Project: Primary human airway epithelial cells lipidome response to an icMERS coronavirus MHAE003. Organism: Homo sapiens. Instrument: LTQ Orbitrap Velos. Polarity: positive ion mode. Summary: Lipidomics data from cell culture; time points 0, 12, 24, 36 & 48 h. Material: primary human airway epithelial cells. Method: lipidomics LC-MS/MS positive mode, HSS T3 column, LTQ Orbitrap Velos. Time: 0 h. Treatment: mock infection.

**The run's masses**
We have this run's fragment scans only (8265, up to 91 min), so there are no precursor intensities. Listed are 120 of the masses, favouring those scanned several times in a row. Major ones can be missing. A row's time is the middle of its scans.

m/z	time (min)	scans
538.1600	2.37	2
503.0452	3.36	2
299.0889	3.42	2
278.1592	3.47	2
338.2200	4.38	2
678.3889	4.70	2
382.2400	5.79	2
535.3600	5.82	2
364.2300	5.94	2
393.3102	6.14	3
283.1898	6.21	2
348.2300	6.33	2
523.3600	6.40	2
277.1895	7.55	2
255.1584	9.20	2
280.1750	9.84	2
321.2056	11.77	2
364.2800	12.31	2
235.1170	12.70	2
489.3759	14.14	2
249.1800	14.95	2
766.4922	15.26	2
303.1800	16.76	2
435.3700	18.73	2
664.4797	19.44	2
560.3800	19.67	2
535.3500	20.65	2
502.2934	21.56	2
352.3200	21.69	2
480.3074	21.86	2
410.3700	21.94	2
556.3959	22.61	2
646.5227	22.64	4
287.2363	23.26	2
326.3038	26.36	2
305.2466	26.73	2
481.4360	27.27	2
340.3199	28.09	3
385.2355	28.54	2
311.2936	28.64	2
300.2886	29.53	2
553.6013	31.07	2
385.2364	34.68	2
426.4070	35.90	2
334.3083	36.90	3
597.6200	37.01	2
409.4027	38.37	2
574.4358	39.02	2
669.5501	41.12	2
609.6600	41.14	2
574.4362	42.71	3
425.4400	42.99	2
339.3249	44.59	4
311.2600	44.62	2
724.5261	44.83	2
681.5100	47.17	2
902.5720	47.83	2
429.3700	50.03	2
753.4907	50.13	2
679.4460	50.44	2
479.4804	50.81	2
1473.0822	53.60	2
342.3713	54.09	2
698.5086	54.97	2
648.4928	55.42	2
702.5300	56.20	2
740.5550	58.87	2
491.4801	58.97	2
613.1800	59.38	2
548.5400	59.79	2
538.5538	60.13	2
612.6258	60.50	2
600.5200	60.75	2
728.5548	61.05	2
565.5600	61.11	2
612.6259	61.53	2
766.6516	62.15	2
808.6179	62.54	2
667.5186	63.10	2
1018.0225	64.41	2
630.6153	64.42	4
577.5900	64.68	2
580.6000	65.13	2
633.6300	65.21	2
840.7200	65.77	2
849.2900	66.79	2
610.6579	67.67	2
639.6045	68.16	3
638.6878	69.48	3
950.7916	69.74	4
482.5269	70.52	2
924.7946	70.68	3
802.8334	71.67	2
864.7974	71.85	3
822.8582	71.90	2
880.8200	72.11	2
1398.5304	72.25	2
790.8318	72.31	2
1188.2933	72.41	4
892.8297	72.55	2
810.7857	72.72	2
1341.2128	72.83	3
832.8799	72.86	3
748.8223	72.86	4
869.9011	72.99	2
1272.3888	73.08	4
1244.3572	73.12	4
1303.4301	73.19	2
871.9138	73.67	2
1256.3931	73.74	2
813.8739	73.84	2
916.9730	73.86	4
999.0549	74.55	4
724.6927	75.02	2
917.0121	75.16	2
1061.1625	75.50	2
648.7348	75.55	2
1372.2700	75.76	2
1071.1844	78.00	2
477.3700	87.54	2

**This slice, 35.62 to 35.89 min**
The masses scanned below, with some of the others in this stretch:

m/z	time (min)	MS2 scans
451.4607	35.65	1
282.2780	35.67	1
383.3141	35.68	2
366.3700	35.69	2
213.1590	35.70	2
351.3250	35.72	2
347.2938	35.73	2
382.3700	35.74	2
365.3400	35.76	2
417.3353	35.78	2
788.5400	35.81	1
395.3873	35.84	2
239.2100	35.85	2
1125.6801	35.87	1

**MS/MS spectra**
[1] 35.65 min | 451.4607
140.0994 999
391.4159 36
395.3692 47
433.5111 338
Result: Ion formula probably C29H59N2O+. This scan alone may not settle the call. Much of the strong signal is not assigned to this ion.

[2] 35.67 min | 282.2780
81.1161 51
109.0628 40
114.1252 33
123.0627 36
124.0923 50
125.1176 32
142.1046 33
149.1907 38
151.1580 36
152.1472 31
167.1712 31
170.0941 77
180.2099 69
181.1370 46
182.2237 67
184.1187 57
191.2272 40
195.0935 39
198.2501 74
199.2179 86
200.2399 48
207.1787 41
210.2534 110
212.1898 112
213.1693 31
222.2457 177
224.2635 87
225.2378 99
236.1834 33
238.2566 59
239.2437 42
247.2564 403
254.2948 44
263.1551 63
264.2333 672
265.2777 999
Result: Ion formula probably C18H36NO+. Much of the strong signal is not assigned to this ion.

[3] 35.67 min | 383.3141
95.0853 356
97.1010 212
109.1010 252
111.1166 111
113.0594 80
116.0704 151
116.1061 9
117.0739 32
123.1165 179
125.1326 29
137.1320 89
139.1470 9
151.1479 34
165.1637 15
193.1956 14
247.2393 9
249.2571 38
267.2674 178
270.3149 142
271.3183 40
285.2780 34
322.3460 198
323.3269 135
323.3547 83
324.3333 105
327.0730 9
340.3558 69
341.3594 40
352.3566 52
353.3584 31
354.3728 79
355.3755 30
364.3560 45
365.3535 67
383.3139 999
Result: Ion formula probably C23H43O4+.
Annotated peaks: 383.3139 = C23H43O4+ (precursor); 285.2780 = C18H37O2+ (C5H6O2 lost); 267.2674 = C18H35O+; 249.2571 = C18H33+; 165.1637 = C12H21+; 151.1479 = C11H19+; 137.1320 = C10H17+; 125.1326 = C9H17+; 123.1165 = C9H15+; 113.0594 = C6H9O2+; 111.1166 = C8H15+; 109.1010 = C8H13+; 97.1010 = C7H13+; 95.0853 = C7H11+

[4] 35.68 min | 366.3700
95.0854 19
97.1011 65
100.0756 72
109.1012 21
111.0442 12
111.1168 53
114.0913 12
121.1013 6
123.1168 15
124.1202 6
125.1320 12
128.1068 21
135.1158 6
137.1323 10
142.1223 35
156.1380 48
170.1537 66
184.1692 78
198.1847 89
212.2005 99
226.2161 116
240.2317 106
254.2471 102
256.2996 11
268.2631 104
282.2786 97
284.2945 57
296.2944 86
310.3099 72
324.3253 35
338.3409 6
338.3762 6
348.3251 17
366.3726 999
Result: Likely formula C24H47NO ([M+H]+, ion C24H48NO+).
Annotated peaks: 366.3726 = C24H48NO+ (precursor); 338.3762 = C23H48N+ (CO lost); 338.3409 = C22H44NO+ (C2H4 lost); 324.3253 = C21H42NO+ (C3H6 lost); 310.3099 = C20H40NO+ (C4H8 lost); 296.2944 = C19H38NO+ (C5H10 lost); 284.2945 = C18H38NO+ (C6H10 lost); 282.2786 = C18H36NO+ (C6H12 lost); 268.2631 = C17H34NO+ (C7H14 lost); 256.2996 = C17H38N+; 254.2471 = C16H32NO+; 240.2317 = C15H30NO+; 226.2161 = C14H28NO+; 212.2005 = C13H26NO+; 198.1847 = C12H24NO+; 184.1692 = C11H22NO+; 170.1537 = C10H20NO+; 156.1380 = C9H18NO+; 142.1223 = C8H16NO+; 137.1323 = C10H17+; 135.1158 = C10H15+; 128.1068 = C7H14NO+; 125.1320 = C9H17+; 123.1168 = C9H15+; 121.1013 = C9H13+; 114.0913 = C6H12NO+; 111.1168 = C8H15+; 109.1012 = C8H13+; 100.0756 = C5H10NO+; 97.1011 = C7H13+; 95.0854 = C7H11+

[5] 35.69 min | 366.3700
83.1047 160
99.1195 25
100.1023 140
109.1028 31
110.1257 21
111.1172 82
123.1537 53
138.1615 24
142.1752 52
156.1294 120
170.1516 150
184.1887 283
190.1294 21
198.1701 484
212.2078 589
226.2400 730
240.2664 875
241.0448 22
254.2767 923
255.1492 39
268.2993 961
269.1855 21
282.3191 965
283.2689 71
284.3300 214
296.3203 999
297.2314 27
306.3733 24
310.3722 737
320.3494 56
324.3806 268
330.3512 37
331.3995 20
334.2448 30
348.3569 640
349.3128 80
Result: Ion formula C24H48NO+; adduct and structure open. This scan alone may not settle the call. Much of the strong signal is not assigned to this ion.

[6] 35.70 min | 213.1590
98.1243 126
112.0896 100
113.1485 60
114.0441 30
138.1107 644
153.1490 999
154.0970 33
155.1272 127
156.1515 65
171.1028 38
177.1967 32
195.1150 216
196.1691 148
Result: Ion formula C11H21N2O2+; adduct and structure open. This scan alone may not settle the call. Much of the strong signal is not assigned to this ion.

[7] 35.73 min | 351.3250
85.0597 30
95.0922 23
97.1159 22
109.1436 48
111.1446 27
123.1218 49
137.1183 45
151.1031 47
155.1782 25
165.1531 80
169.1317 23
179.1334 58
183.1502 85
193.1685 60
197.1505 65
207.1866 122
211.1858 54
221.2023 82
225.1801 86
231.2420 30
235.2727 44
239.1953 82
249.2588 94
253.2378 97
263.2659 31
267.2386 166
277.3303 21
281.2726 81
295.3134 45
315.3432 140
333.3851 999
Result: Ion formula C23H43O2+; adduct and structure open. This scan alone may not settle the call. Much of the strong signal is not assigned to this ion.

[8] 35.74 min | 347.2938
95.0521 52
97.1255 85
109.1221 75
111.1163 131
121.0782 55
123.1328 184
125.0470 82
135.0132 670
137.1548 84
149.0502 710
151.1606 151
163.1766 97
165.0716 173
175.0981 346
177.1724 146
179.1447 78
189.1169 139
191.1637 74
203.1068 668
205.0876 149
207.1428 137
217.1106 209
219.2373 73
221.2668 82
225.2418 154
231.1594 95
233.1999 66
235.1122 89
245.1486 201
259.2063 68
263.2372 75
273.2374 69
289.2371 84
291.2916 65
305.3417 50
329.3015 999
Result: Ion formula C23H39O2+; adduct and structure open. This scan alone may not settle the call. Much of the strong signal is not assigned to this ion.

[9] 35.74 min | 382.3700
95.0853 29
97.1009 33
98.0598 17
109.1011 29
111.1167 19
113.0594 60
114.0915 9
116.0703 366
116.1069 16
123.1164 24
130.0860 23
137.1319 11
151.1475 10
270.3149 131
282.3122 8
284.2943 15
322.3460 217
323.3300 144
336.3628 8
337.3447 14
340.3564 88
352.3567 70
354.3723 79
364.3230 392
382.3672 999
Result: Small ions: 123.1164 C9H15+, 116.0703 C5H10NO2+, 109.1011 C8H13+, 97.1009 C7H13+, 95.0853 C7H11+. No confident formula. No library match.

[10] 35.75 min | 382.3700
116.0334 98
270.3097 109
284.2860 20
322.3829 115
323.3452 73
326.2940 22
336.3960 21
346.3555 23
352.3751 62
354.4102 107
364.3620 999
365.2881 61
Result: Losses from the precursor: H2O to 364.3620. Small ions: 116.0334 C4H6NO3+. No confident formula. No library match.

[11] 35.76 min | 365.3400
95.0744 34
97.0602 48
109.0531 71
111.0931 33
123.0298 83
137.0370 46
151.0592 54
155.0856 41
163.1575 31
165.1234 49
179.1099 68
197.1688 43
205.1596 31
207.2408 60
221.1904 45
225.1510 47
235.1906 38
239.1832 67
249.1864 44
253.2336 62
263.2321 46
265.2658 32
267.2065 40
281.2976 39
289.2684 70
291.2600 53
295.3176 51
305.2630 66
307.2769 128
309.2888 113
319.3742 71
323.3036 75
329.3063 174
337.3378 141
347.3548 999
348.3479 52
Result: Ion formula C24H45O2+; adduct and structure open. This scan alone may not settle the call. Much of the strong signal is not assigned to this ion.

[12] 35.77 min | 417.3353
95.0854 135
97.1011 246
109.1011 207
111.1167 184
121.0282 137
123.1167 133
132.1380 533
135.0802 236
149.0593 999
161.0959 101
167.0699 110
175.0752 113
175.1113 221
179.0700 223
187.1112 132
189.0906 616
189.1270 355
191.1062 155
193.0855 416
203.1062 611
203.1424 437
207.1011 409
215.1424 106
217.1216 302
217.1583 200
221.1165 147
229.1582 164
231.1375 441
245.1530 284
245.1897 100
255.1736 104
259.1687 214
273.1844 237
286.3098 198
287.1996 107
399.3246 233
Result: Ion formula C27H45O3+; adduct and structure open.
Annotated peaks: 399.3246 = C27H43O2+ (H2O lost); 287.1996 = C19H27O2+; 273.1844 = C18H25O2+; 259.1687 = C17H23O2+; 245.1897 = C17H25O+; 245.1530 = C16H21O2+; 231.1375 = C15H19O2+; 229.1582 = C16H21O+; 221.1165 = C13H17O3+; 217.1583 = C15H21O+; 217.1216 = C14H17O2+; 215.1424 = C15H19O+; 207.1011 = C12H15O3+; 203.1424 = C14H19O+; 203.1062 = C13H15O2+; 193.0855 = C11H13O3+; 191.1062 = C12H15O2+; 189.1270 = C13H17O+; 189.0906 = C12H13O2+; 187.1112 = C13H15O+; 179.0700 = C10H11O3+; 175.1113 = C12H15O+; 175.0752 = C11H11O2+; 167.0699 = C9H11O3+; 161.0959 = C11H13O+; 149.0593 = C9H9O2+; 135.0802 = C9H11O+; 123.1167 = C9H15+; 121.0282 = C7H5O2+; 111.1167 = C8H15+; 109.1011 = C8H13+; 97.1011 = C7H13+; 95.0854 = C7H11+

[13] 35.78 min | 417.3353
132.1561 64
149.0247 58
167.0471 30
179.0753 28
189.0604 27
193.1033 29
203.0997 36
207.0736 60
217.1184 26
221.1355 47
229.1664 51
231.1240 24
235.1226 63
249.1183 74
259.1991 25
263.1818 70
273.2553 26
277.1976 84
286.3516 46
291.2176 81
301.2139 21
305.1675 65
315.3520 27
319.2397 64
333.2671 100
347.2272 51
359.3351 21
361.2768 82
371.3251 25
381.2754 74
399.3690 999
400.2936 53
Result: Ion formula C27H45O3+; adduct and structure open. This scan alone may not settle the call. Much of the strong signal is not assigned to this ion.

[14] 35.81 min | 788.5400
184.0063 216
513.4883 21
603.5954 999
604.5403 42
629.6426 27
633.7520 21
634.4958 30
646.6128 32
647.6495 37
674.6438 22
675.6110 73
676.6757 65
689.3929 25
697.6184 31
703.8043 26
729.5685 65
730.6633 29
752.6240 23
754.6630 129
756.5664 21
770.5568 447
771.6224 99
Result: Ion formula probably C42H79NO10P+. Class: Glycerophospholipids.
Annotated peaks: 604.5403 = C35H75NO4P+

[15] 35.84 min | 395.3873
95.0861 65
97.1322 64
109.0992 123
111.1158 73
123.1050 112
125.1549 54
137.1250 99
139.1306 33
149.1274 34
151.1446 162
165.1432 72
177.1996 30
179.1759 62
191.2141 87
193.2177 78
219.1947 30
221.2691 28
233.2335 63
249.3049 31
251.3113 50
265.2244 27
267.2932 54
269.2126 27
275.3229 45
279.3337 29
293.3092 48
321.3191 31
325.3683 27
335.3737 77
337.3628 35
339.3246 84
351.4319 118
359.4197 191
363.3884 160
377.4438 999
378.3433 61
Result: Ion formula C26H51O2+; adduct and structure open. This scan alone may not settle the call. Much of the strong signal is not assigned to this ion.

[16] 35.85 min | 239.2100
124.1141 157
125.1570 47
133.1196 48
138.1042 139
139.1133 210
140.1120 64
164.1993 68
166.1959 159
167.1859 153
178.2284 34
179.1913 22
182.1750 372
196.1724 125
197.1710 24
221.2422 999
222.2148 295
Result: Ion formula C14H27N2O+; adduct and structure open. This scan alone may not settle the call. Much of the strong signal is not assigned to this ion.

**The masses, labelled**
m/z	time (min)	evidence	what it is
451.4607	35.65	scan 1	tentatively C29H59N2O+ (the spectrum may be mixed)
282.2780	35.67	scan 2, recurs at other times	tentatively C18H36NO+ (the spectrum may be mixed) (perhaps background, or a peak's tail)
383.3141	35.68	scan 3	tentatively C23H43O4+
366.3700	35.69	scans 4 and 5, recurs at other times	probably C24H47NO [M+H]+ (perhaps background, or a peak's tail)
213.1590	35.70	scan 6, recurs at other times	probably C11H21N2O2+ (the spectrum may be mixed) (perhaps background, or a peak's tail)
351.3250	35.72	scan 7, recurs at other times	probably C23H43O2+ (the spectrum may be mixed) (perhaps background, or a peak's tail)
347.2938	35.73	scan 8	probably C23H39O2+ (the spectrum may be mixed)
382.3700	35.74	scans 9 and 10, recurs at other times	unassigned (perhaps background, or a peak's tail)
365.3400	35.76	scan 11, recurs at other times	probably C24H45O2+ (the spectrum may be mixed) (perhaps background, or a peak's tail)
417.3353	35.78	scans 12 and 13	C27H45O3+
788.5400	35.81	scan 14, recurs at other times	tentatively C42H79NO10P+ (perhaps background, or a peak's tail)
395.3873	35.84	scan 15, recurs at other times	probably C26H51O2+ (the spectrum may be mixed) (perhaps background, or a peak's tail)
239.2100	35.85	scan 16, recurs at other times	probably C14H27N2O+ (the spectrum may be mixed) (perhaps background, or a peak's tail)
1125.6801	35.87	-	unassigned